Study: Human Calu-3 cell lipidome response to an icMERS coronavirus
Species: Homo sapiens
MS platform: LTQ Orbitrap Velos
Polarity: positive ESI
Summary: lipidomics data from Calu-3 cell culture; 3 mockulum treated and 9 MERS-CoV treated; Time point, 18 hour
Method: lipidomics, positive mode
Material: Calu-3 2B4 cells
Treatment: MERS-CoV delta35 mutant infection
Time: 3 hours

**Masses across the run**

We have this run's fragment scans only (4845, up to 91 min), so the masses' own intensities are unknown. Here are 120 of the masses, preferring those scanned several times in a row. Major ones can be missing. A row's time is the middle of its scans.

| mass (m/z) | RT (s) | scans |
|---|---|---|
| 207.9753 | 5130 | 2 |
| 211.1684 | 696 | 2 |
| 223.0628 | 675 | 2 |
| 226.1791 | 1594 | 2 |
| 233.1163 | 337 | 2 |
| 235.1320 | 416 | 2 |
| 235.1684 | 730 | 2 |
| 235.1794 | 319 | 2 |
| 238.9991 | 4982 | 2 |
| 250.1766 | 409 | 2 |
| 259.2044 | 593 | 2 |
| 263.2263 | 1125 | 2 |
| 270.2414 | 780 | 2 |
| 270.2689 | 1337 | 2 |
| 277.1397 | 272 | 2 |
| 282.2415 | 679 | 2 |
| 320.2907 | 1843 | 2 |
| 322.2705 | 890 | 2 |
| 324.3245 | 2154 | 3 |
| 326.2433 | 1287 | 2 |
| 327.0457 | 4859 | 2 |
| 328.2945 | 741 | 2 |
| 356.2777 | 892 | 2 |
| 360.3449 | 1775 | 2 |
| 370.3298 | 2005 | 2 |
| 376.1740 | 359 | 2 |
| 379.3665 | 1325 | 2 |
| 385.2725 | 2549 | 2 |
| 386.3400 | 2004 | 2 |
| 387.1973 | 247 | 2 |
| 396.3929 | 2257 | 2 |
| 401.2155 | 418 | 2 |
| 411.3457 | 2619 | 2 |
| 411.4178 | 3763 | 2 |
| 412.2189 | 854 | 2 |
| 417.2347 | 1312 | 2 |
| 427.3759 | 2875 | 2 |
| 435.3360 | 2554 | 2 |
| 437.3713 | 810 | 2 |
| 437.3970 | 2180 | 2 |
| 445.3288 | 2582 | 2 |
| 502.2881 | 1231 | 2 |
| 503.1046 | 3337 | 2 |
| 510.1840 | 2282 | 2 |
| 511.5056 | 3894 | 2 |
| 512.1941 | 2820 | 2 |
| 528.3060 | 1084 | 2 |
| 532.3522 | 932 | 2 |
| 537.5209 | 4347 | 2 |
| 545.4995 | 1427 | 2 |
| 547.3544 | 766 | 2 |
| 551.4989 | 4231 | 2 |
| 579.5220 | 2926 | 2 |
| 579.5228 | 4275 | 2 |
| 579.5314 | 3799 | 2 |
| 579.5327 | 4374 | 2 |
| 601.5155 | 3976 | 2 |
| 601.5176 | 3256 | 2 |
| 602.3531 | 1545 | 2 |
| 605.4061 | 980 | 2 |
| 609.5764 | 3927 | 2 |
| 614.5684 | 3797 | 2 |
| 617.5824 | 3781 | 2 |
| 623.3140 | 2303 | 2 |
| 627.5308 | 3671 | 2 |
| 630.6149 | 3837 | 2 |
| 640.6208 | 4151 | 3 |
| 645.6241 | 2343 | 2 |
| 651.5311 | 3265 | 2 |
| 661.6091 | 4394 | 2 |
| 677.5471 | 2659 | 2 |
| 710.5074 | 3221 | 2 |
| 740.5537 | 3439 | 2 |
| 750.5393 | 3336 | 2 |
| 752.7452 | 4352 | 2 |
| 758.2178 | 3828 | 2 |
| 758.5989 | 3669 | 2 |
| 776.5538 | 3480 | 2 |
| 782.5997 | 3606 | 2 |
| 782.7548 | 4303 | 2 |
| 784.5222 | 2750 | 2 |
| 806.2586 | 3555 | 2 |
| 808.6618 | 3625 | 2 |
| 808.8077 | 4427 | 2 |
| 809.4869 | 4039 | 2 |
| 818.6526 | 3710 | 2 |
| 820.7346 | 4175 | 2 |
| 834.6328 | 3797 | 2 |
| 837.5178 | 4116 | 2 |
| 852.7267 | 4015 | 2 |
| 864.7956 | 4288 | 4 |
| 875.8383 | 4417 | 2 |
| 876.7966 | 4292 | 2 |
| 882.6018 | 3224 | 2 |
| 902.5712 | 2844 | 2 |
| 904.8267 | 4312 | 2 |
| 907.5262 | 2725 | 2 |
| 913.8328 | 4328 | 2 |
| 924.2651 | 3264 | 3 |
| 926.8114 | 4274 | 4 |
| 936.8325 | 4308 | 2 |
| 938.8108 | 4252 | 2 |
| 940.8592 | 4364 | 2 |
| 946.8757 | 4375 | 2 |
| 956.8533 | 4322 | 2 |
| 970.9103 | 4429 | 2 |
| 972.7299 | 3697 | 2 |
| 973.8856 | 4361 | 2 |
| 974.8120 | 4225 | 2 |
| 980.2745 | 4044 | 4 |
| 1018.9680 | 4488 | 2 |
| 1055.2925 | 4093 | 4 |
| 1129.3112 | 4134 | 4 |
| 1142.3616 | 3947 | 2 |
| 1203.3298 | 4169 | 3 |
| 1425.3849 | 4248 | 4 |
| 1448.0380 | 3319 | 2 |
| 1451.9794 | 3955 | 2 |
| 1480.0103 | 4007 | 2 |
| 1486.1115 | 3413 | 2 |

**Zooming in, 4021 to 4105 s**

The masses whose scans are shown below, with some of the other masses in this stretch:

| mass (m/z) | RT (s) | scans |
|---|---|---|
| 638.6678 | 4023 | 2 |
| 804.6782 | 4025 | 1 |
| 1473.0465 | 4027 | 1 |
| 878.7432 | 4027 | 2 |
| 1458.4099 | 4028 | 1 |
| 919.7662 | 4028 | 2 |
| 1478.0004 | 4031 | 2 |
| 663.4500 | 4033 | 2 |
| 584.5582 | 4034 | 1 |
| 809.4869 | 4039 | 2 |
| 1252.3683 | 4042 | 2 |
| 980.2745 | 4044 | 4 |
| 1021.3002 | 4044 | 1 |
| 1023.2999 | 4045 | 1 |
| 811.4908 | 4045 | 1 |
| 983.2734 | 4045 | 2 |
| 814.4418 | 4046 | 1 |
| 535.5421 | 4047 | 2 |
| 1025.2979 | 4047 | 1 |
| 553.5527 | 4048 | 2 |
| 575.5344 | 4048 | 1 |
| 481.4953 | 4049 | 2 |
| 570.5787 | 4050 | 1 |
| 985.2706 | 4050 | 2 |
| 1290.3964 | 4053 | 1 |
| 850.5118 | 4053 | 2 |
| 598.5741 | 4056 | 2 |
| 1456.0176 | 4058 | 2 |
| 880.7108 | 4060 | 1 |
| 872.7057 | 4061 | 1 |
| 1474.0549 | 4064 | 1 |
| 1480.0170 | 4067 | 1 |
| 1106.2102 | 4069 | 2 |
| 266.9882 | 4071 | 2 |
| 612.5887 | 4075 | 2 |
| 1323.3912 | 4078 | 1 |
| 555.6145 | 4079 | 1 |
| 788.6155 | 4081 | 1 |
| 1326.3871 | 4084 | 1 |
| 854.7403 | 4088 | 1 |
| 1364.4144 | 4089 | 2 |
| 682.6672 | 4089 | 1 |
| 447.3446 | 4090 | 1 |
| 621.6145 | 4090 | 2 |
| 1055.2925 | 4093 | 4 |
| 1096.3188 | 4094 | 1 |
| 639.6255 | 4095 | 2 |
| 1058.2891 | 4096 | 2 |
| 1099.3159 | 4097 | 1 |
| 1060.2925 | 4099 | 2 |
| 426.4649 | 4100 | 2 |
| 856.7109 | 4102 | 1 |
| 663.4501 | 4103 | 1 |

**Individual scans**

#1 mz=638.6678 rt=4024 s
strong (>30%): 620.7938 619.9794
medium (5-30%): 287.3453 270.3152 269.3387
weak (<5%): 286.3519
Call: Likely inorganic or metal-containing ion. A better scan would help confirm this. Confidence 0.78.

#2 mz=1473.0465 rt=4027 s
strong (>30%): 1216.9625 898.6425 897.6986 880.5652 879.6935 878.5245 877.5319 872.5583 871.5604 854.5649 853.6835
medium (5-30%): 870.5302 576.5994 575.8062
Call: Ion formula probably C81H152NO17P2+. Some main peaks are unassigned, so the spectrum may be mixed.

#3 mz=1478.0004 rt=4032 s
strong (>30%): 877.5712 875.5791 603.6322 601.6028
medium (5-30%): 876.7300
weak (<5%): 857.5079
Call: Ion formula probably C81H148NaO17P2+. A better scan would help confirm this. Some main peaks are unassigned, so the spectrum may be mixed.

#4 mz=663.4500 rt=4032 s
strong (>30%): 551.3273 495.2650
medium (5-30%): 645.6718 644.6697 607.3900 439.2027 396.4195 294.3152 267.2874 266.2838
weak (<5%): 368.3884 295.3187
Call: Tentatively Tris(2,4-di-tert-butylphenyl)phosphate, CC(C)(C)c1ccc(OP(=O)(Oc2ccc(C(C)(C)C)cc2C(C)(C)C)Oc2ccc(C(C)(C)C)cc2C(C)(C)C)c(C(C)(C)C)c1 or a related isomer (C42H63O4P, [M+H]+). A better scan would help confirm this. Confidence 0.54.
Structure candidates for C42H63O4P [M+H]+, most likely first: Tris(2,4-di-tert-butylphenyl)phosphate, CC(C)(C)c1ccc(OP(=O)(Oc2ccc(C(C)(C)C)cc2C(C)(C)C)Oc2ccc(C(C)(C)C)cc2C(C)(C)C)c(C(C)(C)C)c1, p=40%; tris(2,6-ditert-butylphenyl) phosphate, CC(C)(C)c1cccc(C(C)(C)C)c1OP(=O)(Oc1c(C(C)(C)C)cccc1C(C)(C)C)Oc1c(C(C)(C)C)cccc1C(C)(C)C, p=3%; tris(2,5-ditert-butylphenyl) phosphate, CC(C)(C)c1ccc(C(C)(C)C)c(OP(=O)(Oc2cc(C(C)(C)C)ccc2C(C)(C)C)Oc2cc(C(C)(C)C)ccc2C(C)(C)C)c1, p=3%; none of these, p=54%

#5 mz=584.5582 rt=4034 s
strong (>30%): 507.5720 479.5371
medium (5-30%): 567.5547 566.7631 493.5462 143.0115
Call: Ion formula probably C36H74NO4+.

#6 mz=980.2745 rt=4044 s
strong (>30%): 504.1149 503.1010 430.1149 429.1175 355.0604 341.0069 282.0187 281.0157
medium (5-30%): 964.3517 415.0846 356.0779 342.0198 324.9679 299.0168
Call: Likely siloxane background ion. A better scan would help confirm this. Confidence 0.93.

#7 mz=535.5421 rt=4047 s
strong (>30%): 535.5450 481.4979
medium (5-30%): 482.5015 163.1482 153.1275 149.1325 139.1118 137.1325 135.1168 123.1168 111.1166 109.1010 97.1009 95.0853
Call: Likely inorganic or metal-containing ion. A better scan would help confirm this. Confidence 0.77.

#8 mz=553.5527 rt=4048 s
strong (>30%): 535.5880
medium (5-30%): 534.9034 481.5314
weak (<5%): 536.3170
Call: Likely inorganic or metal-containing ion. A better scan would help confirm this. Confidence 0.78.

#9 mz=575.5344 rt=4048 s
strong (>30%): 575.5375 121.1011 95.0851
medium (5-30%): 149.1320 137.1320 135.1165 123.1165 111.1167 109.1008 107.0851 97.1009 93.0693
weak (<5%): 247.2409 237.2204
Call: Ion formula probably C36H72NaO3+. Another ion of the same compound would help confirm this. Confidence 0.67.

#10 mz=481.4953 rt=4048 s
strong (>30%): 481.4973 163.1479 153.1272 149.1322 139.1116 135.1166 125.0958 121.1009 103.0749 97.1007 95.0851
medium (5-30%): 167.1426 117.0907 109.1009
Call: Ion formula probably C32H65O2+. Confidence 0.81.

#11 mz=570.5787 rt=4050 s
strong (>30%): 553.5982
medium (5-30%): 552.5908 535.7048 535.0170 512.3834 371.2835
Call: Ion formula probably C36H76NO3+. A better scan would help confirm this. Some main peaks are unassigned, so the spectrum may be mixed.

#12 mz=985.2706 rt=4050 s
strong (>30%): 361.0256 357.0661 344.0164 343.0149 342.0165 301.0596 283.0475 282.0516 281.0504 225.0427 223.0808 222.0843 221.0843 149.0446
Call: Fragments with one fitting formula: 149.0446 C5H9O5+. No formula scored well. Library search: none.

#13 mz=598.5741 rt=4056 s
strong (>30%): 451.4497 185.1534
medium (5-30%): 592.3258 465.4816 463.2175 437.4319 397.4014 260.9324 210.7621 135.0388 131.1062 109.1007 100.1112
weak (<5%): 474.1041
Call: Ion formula probably C37H76NO4+.

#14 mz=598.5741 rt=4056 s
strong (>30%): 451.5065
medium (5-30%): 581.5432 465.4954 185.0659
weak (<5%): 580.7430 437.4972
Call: Ion formula probably C37H76NO4+.

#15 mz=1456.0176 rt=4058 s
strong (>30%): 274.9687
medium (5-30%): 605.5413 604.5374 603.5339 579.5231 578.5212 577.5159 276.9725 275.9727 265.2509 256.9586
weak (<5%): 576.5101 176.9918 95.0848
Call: Ion formula probably C81H149O17P2+. Another ion of the same compound would help confirm this.

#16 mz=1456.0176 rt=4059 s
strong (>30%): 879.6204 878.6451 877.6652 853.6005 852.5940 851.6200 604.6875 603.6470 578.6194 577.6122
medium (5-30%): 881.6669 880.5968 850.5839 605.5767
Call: Ion formula probably C81H149O17P2+. Another ion of the same compound would help confirm this. Some main peaks are unassigned, so the spectrum may be mixed.

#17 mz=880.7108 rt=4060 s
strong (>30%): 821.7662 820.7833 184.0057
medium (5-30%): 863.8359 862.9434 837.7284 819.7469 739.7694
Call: Ion formula probably C50H100NNaO7P+. Another ion of the same compound would help confirm this. Some main peaks are unassigned, so the spectrum may be mixed.

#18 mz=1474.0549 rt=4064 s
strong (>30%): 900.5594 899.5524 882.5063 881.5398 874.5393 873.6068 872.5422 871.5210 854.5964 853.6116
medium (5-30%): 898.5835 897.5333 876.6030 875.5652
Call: Ion formula probably C81H152NO17P2+. What was isolated is the M+1 isotope of that ion.

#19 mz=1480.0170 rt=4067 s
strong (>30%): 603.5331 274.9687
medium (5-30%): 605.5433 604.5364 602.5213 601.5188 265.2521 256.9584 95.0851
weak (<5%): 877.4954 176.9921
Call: Likely formula C81H150O17P2 ([M+Na]+, ion C81H150NaO17P2+). Confidence 0.74. Class: Glycerophospholipids.

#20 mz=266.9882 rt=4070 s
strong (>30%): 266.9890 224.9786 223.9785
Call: Likely inorganic or metal-containing ion. Confidence 0.80.

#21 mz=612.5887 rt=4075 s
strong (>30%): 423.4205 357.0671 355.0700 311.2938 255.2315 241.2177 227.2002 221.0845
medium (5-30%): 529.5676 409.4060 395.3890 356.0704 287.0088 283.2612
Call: Ion formula probably C38H78NO4+. A better scan would help confirm this.

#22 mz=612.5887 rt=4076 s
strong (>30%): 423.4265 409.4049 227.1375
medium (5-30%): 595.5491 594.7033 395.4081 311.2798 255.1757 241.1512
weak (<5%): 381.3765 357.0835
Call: Ion formula probably C38H78NO4+.

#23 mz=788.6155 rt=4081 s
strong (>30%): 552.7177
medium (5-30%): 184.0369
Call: Ion formula probably C44H87NO8P+. A better scan would help confirm this. Some main peaks are unassigned, so the spectrum may be mixed.

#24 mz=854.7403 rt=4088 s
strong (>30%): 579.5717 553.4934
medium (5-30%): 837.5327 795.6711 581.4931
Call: Ion formula probably C51H100NO8+.

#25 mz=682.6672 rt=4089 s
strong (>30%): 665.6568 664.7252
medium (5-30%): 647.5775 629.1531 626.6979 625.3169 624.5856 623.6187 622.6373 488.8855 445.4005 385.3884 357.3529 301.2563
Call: Ion formula probably C43H88NO4+.

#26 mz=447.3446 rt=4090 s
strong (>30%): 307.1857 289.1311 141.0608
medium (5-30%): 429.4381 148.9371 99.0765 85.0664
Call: Ion formula probably C28H47O4+. A better scan would help confirm this. Some main peaks are unassigned, so the spectrum may be mixed.

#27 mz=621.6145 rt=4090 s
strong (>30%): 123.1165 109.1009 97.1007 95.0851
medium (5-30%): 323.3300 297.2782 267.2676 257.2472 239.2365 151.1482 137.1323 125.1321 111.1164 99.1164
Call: Fragments with one fitting formula: 123.1165 C9H15+, 111.1164 C8H15+, 109.1009 C8H13+, 97.1007 C7H13+, 95.0851 C7H11+. Tentative formulas, best first: C41H81O3+ 0.84. The first would be C41H80O3 as [M+H]+. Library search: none.

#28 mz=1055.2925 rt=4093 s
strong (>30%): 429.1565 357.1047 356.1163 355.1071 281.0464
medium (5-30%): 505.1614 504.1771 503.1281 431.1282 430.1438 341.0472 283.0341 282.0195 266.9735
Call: Likely siloxane background ion. A better scan would help confirm this. Confidence 0.93.

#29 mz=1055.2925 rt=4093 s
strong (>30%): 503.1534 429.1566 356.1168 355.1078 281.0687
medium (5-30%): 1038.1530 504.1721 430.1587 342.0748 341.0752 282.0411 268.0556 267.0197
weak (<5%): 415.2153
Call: Likely siloxane background ion. A better scan would help confirm this. Confidence 0.93.

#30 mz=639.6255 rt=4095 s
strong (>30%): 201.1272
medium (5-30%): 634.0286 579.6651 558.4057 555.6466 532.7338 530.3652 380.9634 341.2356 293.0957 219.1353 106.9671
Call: Tentative formulas, best first: C41H83O4+ 0.10. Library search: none.

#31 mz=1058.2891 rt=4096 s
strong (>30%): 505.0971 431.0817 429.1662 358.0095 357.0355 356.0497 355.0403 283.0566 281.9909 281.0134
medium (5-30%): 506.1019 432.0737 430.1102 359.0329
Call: Likely siloxane background ion. A better scan would help confirm this. Confidence 0.93.

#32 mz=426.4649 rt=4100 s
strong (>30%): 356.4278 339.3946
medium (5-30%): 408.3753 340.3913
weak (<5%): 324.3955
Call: Composition C28H60NO+; not identified further. A better scan would help confirm this.

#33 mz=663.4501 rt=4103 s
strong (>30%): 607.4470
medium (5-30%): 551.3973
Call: Composition C42H64O4P+; not identified further. A better scan would help confirm this. Some main peaks are unassigned, so the spectrum may be mixed.

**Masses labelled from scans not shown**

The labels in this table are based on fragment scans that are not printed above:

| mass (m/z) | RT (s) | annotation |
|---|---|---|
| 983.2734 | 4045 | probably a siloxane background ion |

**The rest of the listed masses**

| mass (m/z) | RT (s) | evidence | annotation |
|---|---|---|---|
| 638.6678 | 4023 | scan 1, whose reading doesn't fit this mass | unknown |
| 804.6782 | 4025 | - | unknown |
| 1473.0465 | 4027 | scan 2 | tentatively C81H152NO17P2+ (the spectrum may be mixed) |
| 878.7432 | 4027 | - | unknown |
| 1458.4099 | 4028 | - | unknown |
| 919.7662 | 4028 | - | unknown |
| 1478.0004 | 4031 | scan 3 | tentatively C81H148NaO17P2+ (the spectrum may be mixed) |
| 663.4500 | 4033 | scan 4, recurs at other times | tentatively Tris(2,4-di-tert-butylphenyl)phosphate or an isomer, C42H63O4P [M+H]+, usually a lab contaminant (perhaps background, or a peak's tail) |
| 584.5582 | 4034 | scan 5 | tentatively C36H74NO4+ |
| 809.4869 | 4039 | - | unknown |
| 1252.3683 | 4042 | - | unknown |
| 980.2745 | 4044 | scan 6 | probably a siloxane background ion |
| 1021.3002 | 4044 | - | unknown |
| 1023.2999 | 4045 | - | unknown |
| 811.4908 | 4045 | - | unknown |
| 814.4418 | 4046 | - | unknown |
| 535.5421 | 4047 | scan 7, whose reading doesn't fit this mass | unknown |
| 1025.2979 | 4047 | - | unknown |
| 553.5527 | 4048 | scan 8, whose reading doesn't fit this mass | unknown |
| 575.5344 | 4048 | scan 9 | tentatively C36H72NaO3+ |
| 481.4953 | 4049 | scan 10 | tentatively C32H65O2+ |
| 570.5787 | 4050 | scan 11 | tentatively C36H76NO3+ (the spectrum may be mixed) |
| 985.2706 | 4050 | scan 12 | unknown |
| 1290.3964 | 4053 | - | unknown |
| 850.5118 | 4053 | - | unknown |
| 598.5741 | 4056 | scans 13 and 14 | tentatively C37H76NO4+ |
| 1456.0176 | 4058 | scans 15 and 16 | tentatively C81H149O17P2+ |
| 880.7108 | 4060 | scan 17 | tentatively C50H100NNaO7P+ (the spectrum may be mixed) |
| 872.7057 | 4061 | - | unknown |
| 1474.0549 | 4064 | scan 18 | perhaps an isotope peak of C81H152NO17P2+ |
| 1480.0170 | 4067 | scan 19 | probably C81H150O17P2 [M+Na]+ |
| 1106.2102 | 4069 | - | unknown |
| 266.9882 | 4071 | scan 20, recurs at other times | probably an inorganic or metal-containing ion (perhaps background, or a peak's tail) |
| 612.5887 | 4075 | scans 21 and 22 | tentatively C38H78NO4+ |
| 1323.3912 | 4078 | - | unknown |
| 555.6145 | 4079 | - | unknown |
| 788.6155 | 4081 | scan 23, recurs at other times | tentatively C44H87NO8P+ (the spectrum may be mixed) (perhaps background, or a peak's tail) |
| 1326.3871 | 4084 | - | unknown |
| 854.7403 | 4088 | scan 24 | tentatively C51H100NO8+ |
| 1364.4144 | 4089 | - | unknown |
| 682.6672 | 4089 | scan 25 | tentatively C43H88NO4+ |
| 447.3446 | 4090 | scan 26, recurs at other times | tentatively C28H47O4+ (the spectrum may be mixed) (perhaps background, or a peak's tail) |
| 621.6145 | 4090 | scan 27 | unknown |
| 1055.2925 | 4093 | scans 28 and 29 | probably a siloxane background ion |
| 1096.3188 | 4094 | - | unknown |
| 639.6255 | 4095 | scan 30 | unknown |
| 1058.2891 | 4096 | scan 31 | probably a siloxane background ion |
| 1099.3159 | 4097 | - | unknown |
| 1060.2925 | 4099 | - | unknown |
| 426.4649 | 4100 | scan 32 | probably C28H60NO+ |
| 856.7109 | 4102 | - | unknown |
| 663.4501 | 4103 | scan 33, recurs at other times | probably C42H64O4P+ (the spectrum may be mixed) (perhaps background, or a peak's tail) |